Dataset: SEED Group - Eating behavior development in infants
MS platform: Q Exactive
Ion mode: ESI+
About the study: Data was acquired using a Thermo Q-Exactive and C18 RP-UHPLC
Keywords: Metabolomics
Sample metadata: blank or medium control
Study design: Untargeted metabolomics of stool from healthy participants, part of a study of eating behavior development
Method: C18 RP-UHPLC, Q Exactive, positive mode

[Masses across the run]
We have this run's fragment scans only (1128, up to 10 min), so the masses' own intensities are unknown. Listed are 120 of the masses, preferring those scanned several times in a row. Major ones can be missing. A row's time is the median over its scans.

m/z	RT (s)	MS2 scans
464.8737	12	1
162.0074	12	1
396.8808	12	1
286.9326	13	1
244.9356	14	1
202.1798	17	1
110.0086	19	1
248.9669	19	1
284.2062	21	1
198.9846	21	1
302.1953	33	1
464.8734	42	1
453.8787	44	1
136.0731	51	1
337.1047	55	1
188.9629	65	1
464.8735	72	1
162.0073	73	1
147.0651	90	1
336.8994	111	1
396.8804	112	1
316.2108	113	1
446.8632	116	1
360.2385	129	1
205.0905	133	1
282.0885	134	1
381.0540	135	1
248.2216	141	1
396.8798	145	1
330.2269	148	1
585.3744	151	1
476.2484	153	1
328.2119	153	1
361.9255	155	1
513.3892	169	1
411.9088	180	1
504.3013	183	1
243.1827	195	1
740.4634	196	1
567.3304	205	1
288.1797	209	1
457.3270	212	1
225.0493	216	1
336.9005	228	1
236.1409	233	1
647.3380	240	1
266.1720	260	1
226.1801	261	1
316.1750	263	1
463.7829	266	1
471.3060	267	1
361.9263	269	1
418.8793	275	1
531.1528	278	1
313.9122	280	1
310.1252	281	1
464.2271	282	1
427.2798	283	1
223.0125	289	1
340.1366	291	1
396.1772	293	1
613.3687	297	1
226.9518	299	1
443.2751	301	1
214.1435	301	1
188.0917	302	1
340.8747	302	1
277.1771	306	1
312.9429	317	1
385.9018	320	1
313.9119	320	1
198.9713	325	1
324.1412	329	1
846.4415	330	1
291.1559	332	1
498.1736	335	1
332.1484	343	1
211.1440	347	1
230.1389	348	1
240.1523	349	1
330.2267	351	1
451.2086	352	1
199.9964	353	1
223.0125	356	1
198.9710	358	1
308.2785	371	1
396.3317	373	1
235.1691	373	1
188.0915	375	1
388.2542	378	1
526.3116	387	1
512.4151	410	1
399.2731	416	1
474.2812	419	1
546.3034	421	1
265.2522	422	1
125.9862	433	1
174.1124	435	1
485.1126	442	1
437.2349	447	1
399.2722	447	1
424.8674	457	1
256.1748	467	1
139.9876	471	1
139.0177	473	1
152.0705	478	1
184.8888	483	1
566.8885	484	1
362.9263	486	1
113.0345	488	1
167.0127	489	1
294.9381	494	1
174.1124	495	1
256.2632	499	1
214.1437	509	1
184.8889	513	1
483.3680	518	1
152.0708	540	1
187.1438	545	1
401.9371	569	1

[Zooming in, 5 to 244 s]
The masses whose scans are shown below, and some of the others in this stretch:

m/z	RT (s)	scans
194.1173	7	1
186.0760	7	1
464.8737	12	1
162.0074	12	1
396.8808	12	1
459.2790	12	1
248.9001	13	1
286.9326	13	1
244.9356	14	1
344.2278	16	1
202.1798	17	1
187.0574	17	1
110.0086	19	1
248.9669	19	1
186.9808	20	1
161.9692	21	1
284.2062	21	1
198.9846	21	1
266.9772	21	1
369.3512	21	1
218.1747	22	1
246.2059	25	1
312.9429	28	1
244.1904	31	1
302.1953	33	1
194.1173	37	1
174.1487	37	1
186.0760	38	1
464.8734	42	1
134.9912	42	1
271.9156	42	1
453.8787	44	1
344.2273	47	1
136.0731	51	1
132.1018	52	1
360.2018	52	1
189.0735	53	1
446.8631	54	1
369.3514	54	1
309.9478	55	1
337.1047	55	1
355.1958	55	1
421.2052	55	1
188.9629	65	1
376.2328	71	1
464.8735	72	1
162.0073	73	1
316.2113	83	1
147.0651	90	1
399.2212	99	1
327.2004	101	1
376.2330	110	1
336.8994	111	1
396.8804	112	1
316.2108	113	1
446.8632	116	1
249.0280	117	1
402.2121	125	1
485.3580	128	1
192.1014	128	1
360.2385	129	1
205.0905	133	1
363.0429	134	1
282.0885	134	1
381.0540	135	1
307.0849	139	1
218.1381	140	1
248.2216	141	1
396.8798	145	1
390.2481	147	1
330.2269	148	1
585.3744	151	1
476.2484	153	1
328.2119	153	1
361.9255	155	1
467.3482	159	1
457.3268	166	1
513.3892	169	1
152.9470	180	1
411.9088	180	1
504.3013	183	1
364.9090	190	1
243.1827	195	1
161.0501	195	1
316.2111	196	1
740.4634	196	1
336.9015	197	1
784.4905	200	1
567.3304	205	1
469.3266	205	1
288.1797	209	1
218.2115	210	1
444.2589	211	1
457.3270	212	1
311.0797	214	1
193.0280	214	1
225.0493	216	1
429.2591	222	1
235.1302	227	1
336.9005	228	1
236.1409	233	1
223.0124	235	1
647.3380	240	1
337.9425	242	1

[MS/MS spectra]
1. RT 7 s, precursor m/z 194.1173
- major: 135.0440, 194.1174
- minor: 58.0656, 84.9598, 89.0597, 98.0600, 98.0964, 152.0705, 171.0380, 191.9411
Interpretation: Ion formula C11H16NO2+; adduct and structure open.
Peaks:
  58.0656: C3H8N+
  98.0600: C5H8NO+
  98.0964: C6H12N+
  135.0440: C8H7O2+
  152.0705: C8H10NO2+
  194.1174: C11H16NO2+ precursor
Structure candidates for C11H16NO2 [M]+, most likely first:
  C[N+](C)(C)CC(=O)c1ccc(O)cc1 (in silico) 0.06
  (4-carboxyphenyl)methyl-trimethylazanium, C[N+](C)(C)Cc1ccc(C(=O)O)cc1 0.04
  none of these 0.90

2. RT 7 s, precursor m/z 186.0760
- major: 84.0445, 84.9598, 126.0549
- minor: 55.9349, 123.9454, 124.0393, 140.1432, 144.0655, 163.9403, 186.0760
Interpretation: Ion formula C8H12NO4+; adduct and structure open.
Peaks:
  84.0445: C4H6NO+
  124.0393: C6H6NO2+
  126.0549: C6H8NO2+
  144.0655: C6H10NO3+
  186.0760: C8H12NO4+ precursor
Structure candidates for C8H13NO5 [M+H-H2O]+, most likely first:
  CC(=O)NC1C2OCC(O2)C(O)C1O 0.17
  none of these 0.83

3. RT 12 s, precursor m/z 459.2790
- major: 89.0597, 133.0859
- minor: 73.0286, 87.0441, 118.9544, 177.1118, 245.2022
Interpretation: Best structure, with high confidence: decaethylene glycol, OCCOCCOCCOCCOCCOCCOCCOCCOCCOCCO (C20H42O11, [M+H]+).
Peaks:
  73.0286: C3H5O2+
  87.0441: C4H7O2+
  89.0597: C4H9O2+
  133.0859: C6H13O3+
  177.1118: C8H17O4+
Structure candidates for C20H42O11 [M+H]+, most likely first:
  decaethylene glycol, OCCOCCOCCOCCOCCOCCOCCOCCOCCOCCO 0.92
  none of these 0.08

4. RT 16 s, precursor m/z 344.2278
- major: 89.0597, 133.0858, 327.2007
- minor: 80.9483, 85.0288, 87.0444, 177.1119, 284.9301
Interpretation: Best structure, with high confidence: heptaethylene glycol, OCCOCCOCCOCCOCCOCCOCCO (C14H30O8, [M+NH4]+).
Peaks:
  89.0597: C4H9O2+
  133.0858: C6H13O3+
  177.1119: C8H17O4+
  327.2007: C14H31O8+
Structure candidates for C14H30O8 [M+NH4]+, most likely first:
  heptaethylene glycol, OCCOCCOCCOCCOCCOCCOCCO 0.96
  none of these 0.04

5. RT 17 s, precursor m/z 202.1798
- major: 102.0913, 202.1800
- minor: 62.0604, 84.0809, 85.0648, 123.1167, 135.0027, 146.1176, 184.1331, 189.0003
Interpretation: Neutral formula C11H23NO2 ([M+H]+); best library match 4-Hydroxy-1-(2-hydroxyethyl)-2,2,6,6-tetramethylpiperidine, SMILES CC1(C)CC(O)CC(C)(C)N1CCO.
Peaks:
  62.0604: C2H8NO+
  84.0809: C5H10N+ tetrahydropyridinium (piperidine type)
  85.0648: C5H9O+
  102.0913: C5H12NO+
  123.1167: C9H15+
  146.1176: C7H16NO2+
  202.1800: C11H24NO2+ precursor

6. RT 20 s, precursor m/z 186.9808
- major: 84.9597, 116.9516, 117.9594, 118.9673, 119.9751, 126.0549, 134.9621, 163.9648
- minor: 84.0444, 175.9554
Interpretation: Formula: undetermined. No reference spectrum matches.

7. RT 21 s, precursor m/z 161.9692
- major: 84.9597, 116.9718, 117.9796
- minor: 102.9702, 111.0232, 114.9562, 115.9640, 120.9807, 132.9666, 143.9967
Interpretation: Reads as inorganic or metal-containing ion.

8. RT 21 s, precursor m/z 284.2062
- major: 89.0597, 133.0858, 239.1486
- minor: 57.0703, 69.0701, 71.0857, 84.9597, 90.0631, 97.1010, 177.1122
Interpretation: C12H30NO6+; most likely C12H26O6 as [M+NH4]+. No structure assigned.
Peaks:
  57.0703: C4H9+
  69.0701: C5H9+
  71.0857: C5H11+
  89.0597: C4H9O2+
  97.1010: C7H13+
  133.0858: C6H13O3+
  239.1486: C10H23O6+
Structure candidates for C12H26O6 [M+NH4]+, most likely first:
  3,6,9,12,15-Pentaoxaheptadecan-1-ol, CCOCCOCCOCCOCCOCCO 0.12
  none of these 0.88

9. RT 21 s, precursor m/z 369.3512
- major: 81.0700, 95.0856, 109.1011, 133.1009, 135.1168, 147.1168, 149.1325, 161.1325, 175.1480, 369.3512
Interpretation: Ion formula C27H45+; adduct and structure open.
Peaks:
  81.0700: C6H9+
  95.0856: C7H11+
  109.1011: C8H13+
  133.1009: C10H13+
  135.1168: C10H15+
  147.1168: C11H15+
  149.1325: C11H17+
  161.1325: C12H17+
  175.1480: C13H19+
  369.3512: C27H45+ precursor

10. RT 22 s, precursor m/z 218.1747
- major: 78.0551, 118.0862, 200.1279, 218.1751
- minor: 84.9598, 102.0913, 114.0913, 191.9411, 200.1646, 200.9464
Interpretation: C11H24NO3+; most likely C11H23NO3 as [M+H]+. No structure assigned.
Peaks:
  78.0551: C2H8NO2+
  102.0913: C5H12NO+
  114.0913: C6H12NO+
  118.0862: C5H12NO2+
  200.1646: C11H22NO2+
  218.1751: C11H24NO3+ precursor

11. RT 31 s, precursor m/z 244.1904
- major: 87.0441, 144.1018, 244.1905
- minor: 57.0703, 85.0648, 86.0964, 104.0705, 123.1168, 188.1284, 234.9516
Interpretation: C13H26NO3+; most likely C13H25NO3 as [M+H]+. No structure assigned.
Peaks:
  57.0703: C4H9+
  85.0648: C5H9O+
  86.0964: C5H12N+
  87.0441: C4H7O2+
  104.0705: C4H10NO2+
  123.1168: C9H15+
  144.1018: C7H14NO2+
  188.1284: C9H18NO3+
  244.1905: C13H26NO3+ precursor
Structure candidates for C13H25NO3 [M+H]+, most likely first:
  CC(=O)OCCN1C(C)(C)CC(O)CC1(C)C (in silico) 0.13
  CC1(C)CC(O)CC(C)(C)N1CCCC(=O)O 0.06
  none of these 0.81

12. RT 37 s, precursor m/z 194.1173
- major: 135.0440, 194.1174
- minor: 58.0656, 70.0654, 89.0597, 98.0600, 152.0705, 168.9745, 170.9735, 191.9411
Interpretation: Ion formula C11H16NO2+; adduct and structure open.
Peaks:
  58.0656: C3H8N+
  70.0654: C4H8N+
  98.0600: C5H8NO+
  135.0440: C8H7O2+
  152.0705: C8H10NO2+
  194.1174: C11H16NO2+ precursor
Structure candidates for C11H16NO2 [M]+, most likely first:
  C[N+](C)(C)CC(=O)c1ccc(O)cc1 (in silico) 0.06
  (4-carboxyphenyl)methyl-trimethylazanium, C[N+](C)(C)Cc1ccc(C(=O)O)cc1 0.04
  none of these 0.90

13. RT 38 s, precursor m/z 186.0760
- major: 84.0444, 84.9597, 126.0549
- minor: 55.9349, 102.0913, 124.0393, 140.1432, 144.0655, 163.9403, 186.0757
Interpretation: Ion formula C8H12NO4+; adduct and structure open.
Peaks:
  84.0444: C4H6NO+
  102.0913: C5H12NO+
  124.0393: C6H6NO2+
  126.0549: C6H8NO2+
  144.0655: C6H10NO3+
  186.0757: C8H12NO4+ precursor
Structure candidates for C8H13NO5 [M+H-H2O]+, most likely first:
  CC(=O)NC1C2OCC(O2)C(O)C1O 0.17
  none of these 0.83

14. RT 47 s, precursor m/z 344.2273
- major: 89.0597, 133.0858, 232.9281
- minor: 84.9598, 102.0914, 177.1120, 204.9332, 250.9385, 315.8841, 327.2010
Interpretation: Best structure, with high confidence: heptaethylene glycol, OCCOCCOCCOCCOCCOCCOCCO (C14H30O8, [M+NH4]+).
Peaks:
  89.0597: C4H9O2+
  133.0858: C6H13O3+
  177.1120: C8H17O4+
  327.2010: C14H31O8+
Structure candidates for C14H30O8 [M+NH4]+, most likely first:
  heptaethylene glycol, OCCOCCOCCOCCOCCOCCOCCO 0.92
  none of these 0.08

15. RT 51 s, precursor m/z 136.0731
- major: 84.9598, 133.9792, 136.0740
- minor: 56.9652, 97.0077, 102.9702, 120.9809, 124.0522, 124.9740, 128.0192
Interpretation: Ion formula C6H11NNaO+; adduct and structure open. This ion alone may not settle the call. Much of the strong signal is not assigned to this ion.

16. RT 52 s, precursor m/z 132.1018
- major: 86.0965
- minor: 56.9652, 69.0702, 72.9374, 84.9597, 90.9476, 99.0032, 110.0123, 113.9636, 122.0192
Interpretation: C6H14NO2+; most likely C6H13NO2 as [M+H]+. No structure assigned.
Peaks:
  69.0702: C5H9+
  86.0965: C5H12N+
Structure candidates for C6H13NO2 [M+H]+, most likely first:
  Leucine, CC(C)CC(N)C(=O)O 0.25
  Isoleucine, CCC(C)C(N)C(=O)O 0.12
  Norleucine, CCCCC(N)C(=O)O 0.05
  none of these 0.58

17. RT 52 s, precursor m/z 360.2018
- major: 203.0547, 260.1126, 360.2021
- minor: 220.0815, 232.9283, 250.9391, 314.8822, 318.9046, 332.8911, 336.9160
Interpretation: Best ion formula, uncertain: C17H30NO7+.
Peaks:
  203.0547: C8H11O6+
  220.0815: C8H14NO6+
  260.1126: C11H18NO6+
  360.2021: C17H30NO7+ precursor
Structure candidates for C17H29NO7 [M+H]+, most likely first:
  CC1(C)CC(O)CC(C)(C)N1CCOC(=O)CCC(=O)OCC(=O)O (in silico) 0.19
  none of these 0.81

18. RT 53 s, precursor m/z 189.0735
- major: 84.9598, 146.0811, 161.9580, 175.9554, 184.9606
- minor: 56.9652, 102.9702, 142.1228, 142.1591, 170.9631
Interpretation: Formula: undetermined. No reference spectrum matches.

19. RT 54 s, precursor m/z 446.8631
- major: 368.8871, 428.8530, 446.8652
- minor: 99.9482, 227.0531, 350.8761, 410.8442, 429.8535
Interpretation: Reads as inorganic or metal-containing ion.

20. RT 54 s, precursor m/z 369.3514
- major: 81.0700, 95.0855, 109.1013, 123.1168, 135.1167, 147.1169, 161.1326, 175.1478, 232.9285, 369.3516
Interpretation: Ion formula C27H45+; adduct and structure open.
Peaks:
  81.0700: C6H9+
  95.0855: C7H11+
  109.1013: C8H13+
  123.1168: C9H15+
  135.1167: C10H15+
  147.1169: C11H15+
  161.1326: C12H17+
  175.1478: C13H19+
  369.3516: C27H45+ precursor

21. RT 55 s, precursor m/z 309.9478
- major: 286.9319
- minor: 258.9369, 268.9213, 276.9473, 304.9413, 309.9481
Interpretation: Reads as inorganic or metal-containing ion.

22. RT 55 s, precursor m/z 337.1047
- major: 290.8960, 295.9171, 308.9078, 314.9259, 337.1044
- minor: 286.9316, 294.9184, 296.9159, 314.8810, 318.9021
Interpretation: Ion formula C18H18NaO5+; adduct and structure open. This ion alone may not settle the call. Much of the strong signal is not assigned to this ion.

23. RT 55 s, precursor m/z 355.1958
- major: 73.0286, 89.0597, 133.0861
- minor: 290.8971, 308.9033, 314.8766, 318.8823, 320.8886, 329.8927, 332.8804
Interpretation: C15H31O9+; most likely C15H30O9 as [M+H]+. No structure assigned.
Peaks:
  73.0286: C3H5O2+
  89.0597: C4H9O2+
  133.0861: C6H13O3+
Structure candidates for C15H30O9 [M+H]+, most likely first:
  O=C(O)CCOCCOCCOCCOCCOCCOCCO 0.27
  O=COCCOCCOCCOCCOCCOCCOCCO (in silico) 0.12
  none of these 0.61

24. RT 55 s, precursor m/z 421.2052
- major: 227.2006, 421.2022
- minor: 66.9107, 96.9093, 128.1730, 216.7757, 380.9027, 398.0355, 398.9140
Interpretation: Best ion formula, uncertain: C17H34NaO10+. This ion alone may not settle the call.
Peaks:
  227.2006: C14H27O2+
  421.2022: C17H34NaO10+ precursor

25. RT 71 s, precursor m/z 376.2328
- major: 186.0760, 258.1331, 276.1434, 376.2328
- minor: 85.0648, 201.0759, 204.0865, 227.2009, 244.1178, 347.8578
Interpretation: Formula only (level 4): C18H33NO7, [M+H]+.
Peaks:
  85.0648: C5H9O+
  186.0760: C8H12NO4+
  201.0759: C9H13O5+
  204.0865: C8H14NO5+
  227.2009: C14H27O2+
  244.1178: C11H18NO5+
  258.1331: C12H20NO5+
  276.1434: C12H22NO6+
  376.2328: C18H34NO7+ precursor

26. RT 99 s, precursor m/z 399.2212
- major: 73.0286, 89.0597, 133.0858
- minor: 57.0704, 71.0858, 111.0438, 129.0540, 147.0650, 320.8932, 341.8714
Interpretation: C17H35O10+; most likely C17H34O10 as [M+H]+. No structure assigned.
Peaks:
  57.0704: C4H9+
  71.0858: C5H11+
  73.0286: C3H5O2+
  89.0597: C4H9O2+
  111.0438: C6H7O2+
  129.0540: C6H9O3+
  133.0858: C6H13O3+
  147.0650: C6H11O4+
Structure candidates for C17H34O10 [M+H]+, most likely first:
  O=COCCOCCOCCOCCOCCOCCOCCOCCO (in silico) 0.17
  O=C(O)CCOCCOCCOCCOCCOCCOCCOCCO 0.15
  none of these 0.68

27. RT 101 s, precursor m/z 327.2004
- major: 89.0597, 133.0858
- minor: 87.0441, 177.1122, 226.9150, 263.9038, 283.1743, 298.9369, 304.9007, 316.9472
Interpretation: Best structure, with high confidence: heptaethylene glycol, OCCOCCOCCOCCOCCOCCOCCO (C14H30O8, [M+H]+).
Peaks:
  89.0597: C4H9O2+
  133.0858: C6H13O3+
  177.1122: C8H17O4+
  283.1743: C12H27O7+
Structure candidates for C14H30O8 [M+H]+, most likely first:
  heptaethylene glycol, OCCOCCOCCOCCOCCOCCOCCO 0.97
  none of these 0.03

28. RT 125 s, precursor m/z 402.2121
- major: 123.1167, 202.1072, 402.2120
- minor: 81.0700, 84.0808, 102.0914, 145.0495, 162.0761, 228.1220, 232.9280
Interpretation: C19H32NO8+; most likely C19H31NO8 as [M+H]+. No structure assigned.
Peaks:
  81.0700: C6H9+
  84.0808: C5H10N+
  102.0914: C5H12NO+
  123.1167: C9H15+
  145.0495: C6H9O4+
  162.0761: C6H12NO4+
  202.1072: C9H16NO4+
  402.2120: C19H32NO8+ precursor
Structure candidates for C19H31NO8 [M+H]+, most likely first:
  CC1(C)CC(OC(=O)CCC(=O)O)CC(C)(C)N1CCOC(=O)CCC(=O)O (in silico) 0.22
  none of these 0.78

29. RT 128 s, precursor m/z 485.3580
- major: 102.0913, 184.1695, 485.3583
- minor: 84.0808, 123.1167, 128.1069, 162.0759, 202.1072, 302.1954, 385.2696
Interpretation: C26H49N2O6+; most likely C26H48N2O6 as [M+H]+. No structure assigned.
Peaks:
  84.0808: C5H10N+
  102.0913: C5H12NO+
  123.1167: C9H15+
  128.1069: C7H14NO+
  184.1695: C11H22NO+
  202.1072: C9H16NO4+
  302.1954: C15H28NO5+
  385.2696: C20H37N2O5+
  485.3583: C26H49N2O6+ precursor
Structure candidates for C26H48N2O6 [M+H]+, most likely first:
  CC1(C)CC(OC(=O)CCC(=O)OC2CC(C)(C)N(CCO)C(C)(C)C2)CC(C)(C)N1CCO 0.49
  CCON1C(C)(C)CC(OC(=O)CCC(=O)OC2CC(C)(C)N(OCC)C(C)(C)C2)CC1(C)C 0.05
  none of these 0.46

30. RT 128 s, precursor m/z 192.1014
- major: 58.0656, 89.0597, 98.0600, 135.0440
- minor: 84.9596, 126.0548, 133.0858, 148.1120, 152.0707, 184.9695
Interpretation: Ion formula C11H14NO2+; adduct and structure open.
Peaks:
  58.0656: C3H8N+
  98.0600: C5H8NO+
  126.0548: C6H8NO2+
  135.0440: C8H7O2+
  148.1120: C10H14N+
  152.0707: C8H10NO2+

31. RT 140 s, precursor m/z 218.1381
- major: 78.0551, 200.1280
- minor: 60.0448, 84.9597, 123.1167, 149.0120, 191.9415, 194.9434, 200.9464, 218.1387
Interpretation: Best ion formula, uncertain: C10H20NO4+.
Peaks:
  60.0448: C2H6NO+
  78.0551: C2H8NO2+
  123.1167: C9H15+
  200.1280: C10H18NO3+
  218.1387: C10H20NO4+ precursor

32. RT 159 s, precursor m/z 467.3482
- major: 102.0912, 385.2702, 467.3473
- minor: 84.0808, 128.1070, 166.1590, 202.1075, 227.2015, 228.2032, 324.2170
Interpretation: Formula candidates: C26H47N2O5+ 0.74. Under C26H47N2O5+: assigned product ions: 385.2702 C20H37N2O5+, 324.2170 C18H30NO4+, 227.2015 C14H27O2+, 202.1075 C9H16NO4+, 166.1590 C11H20N+, 128.1070 C7H14NO+, 102.0912 C5H12NO+, 84.0808 C5H10N+. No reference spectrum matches.

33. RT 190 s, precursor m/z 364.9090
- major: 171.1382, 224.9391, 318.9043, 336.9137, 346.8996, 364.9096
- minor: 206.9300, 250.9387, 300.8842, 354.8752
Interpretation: Reads as inorganic or metal-containing ion.

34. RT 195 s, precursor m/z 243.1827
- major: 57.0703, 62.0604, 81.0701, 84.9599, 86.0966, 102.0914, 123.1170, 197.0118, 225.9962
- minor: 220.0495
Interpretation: By mass alone: 123.1170 C9H15+, 102.0914 C5H12NO+, 86.0966 C5H12N+, 81.0701 C6H9+, 62.0604 C2H8NO+, 57.0703 C4H9+. Often a marker: 86.0966 (leucine or isoleucine immonium); isomers are possible. Formula: undetermined. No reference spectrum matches.

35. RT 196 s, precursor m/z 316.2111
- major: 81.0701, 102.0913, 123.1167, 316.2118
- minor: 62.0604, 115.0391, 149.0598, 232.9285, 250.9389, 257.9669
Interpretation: C16H30NO5+; most likely C16H29NO5 as [M+H]+. No structure assigned. Class: Fatty Acyls.
Peaks:
  62.0604: C2H8NO+
  81.0701: C6H9+
  102.0913: C5H12NO+
  115.0391: C5H7O3+
  123.1167: C9H15+
  149.0598: C9H9O2+
  316.2118: C16H30NO5+ precursor
Structure candidates for C16H29NO5 [M+H]+, most likely first:
  COC(=O)CCC(=O)OC1CC(C)(C)N(CCO)C(C)(C)C1 (in silico) 0.16
  COC(=O)CCC(=O)OCCN1C(C)(C)CC(O)CC1(C)C 0.06
  none of these 0.78

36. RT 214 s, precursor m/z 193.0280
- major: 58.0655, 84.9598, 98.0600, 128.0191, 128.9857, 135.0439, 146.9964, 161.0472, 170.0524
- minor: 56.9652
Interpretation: By mass alone: 98.0600 C5H8NO+, 58.0655 C3H8N+. Formula: undetermined. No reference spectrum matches.

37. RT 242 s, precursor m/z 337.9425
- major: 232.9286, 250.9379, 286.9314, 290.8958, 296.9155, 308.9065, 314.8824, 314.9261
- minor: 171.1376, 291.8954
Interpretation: Reads as inorganic or metal-containing ion.

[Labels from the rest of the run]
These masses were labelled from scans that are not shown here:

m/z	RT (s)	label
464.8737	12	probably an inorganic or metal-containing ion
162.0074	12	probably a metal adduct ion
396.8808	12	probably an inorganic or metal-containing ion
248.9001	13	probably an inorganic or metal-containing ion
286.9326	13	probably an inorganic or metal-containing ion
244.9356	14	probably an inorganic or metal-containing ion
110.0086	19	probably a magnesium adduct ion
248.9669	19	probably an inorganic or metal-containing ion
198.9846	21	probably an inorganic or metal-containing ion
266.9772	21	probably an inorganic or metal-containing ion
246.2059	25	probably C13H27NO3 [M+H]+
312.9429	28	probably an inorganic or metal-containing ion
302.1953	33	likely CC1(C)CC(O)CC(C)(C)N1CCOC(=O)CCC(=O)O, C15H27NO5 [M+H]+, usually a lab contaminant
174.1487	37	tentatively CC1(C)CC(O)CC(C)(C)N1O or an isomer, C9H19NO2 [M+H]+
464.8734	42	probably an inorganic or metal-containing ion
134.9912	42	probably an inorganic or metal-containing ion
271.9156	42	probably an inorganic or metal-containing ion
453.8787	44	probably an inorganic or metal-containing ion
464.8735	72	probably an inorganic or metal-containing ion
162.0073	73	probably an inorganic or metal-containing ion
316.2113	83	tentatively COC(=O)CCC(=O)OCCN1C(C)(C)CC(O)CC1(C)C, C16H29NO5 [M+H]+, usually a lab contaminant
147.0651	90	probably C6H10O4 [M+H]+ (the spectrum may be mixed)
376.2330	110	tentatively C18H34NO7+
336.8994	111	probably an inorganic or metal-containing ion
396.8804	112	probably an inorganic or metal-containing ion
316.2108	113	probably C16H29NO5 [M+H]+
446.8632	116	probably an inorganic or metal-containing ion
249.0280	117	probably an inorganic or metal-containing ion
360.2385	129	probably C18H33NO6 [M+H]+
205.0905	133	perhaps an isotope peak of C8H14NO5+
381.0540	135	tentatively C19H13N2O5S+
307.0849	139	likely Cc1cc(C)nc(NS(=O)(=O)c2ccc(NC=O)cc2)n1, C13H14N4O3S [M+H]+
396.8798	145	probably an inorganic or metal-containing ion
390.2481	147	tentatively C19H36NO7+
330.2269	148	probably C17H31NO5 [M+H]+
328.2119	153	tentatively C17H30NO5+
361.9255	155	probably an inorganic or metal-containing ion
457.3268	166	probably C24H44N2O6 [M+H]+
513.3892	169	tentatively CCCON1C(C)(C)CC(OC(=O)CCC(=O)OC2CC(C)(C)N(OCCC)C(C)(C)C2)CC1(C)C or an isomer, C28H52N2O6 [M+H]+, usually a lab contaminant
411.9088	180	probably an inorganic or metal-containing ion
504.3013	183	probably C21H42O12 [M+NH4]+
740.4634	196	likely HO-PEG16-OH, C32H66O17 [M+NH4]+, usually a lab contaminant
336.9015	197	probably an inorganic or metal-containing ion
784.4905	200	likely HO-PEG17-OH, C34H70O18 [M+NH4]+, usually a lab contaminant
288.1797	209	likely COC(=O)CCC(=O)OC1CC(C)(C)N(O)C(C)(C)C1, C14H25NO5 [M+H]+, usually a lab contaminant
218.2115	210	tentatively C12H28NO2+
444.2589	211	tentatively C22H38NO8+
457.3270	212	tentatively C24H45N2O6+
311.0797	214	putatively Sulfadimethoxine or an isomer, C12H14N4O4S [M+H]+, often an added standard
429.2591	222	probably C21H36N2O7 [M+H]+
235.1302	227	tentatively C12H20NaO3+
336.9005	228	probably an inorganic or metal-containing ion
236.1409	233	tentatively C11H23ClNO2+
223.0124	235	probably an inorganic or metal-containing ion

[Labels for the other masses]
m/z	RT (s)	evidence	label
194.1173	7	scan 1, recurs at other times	C11H16NO2+ (perhaps background, or a peak's tail)
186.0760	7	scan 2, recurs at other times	C8H12NO4+ (perhaps background, or a peak's tail)
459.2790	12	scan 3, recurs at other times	decaethylene glycol, C20H42O11 [M+H]+, usually a lab contaminant (perhaps background, or a peak's tail)
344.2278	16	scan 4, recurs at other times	heptaethylene glycol, C14H30O8 [M+NH4]+, usually a lab contaminant (perhaps background, or a peak's tail)
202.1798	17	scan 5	putatively 4-Hydroxy-1-(2-hydroxyethyl)-2,2,6,6-tetramethylpiperidine, C11H23NO2 [M+H]+, usually a lab contaminant
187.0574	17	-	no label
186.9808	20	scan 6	no label
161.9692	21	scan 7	probably an inorganic or metal-containing ion
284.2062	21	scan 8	probably C12H26O6 [M+NH4]+
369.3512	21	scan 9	C27H45+
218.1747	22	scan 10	probably C11H23NO3 [M+H]+
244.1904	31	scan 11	probably C13H25NO3 [M+H]+
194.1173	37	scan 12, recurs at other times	C11H16NO2+ (perhaps background, or a peak's tail)
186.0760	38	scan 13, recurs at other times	C8H12NO4+ (perhaps background, or a peak's tail)
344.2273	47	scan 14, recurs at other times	heptaethylene glycol, C14H30O8 [M+NH4]+, usually a lab contaminant (perhaps background, or a peak's tail)
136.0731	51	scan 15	probably C6H11NNaO+ (the spectrum may be mixed)
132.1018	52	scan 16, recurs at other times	probably C6H13NO2 [M+H]+ (perhaps background, or a peak's tail)
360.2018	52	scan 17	tentatively C17H30NO7+
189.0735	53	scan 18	no label
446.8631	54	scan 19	probably an inorganic or metal-containing ion
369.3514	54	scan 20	C27H45+
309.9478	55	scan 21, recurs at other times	probably an inorganic or metal-containing ion (perhaps background, or a peak's tail)
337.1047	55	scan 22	probably C18H18NaO5+ (the spectrum may be mixed)
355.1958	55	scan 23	probably C15H30O9 [M+H]+
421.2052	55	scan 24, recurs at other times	tentatively C17H34NaO10+ (perhaps background, or a peak's tail)
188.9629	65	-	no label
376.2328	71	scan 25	probably C18H33NO7 [M+H]+
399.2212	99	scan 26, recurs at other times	probably C17H34O10 [M+H]+ (perhaps background, or a peak's tail)
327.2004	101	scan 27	heptaethylene glycol, C14H30O8 [M+H]+, usually a lab contaminant
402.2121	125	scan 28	probably C19H31NO8 [M+H]+
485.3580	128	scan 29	probably C26H48N2O6 [M+H]+
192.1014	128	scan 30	C11H14NO2+
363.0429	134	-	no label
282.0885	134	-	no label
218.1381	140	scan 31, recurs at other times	tentatively C10H20NO4+ (perhaps background, or a peak's tail)
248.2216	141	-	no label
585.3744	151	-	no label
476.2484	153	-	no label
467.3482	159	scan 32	no label
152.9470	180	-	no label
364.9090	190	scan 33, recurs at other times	probably an inorganic or metal-containing ion (perhaps background, or a peak's tail)
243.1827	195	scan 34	no label
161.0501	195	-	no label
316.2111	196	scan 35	probably C16H29NO5 [M+H]+
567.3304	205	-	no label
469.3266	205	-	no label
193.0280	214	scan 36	no label
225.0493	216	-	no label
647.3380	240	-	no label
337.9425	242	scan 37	probably an inorganic or metal-containing ion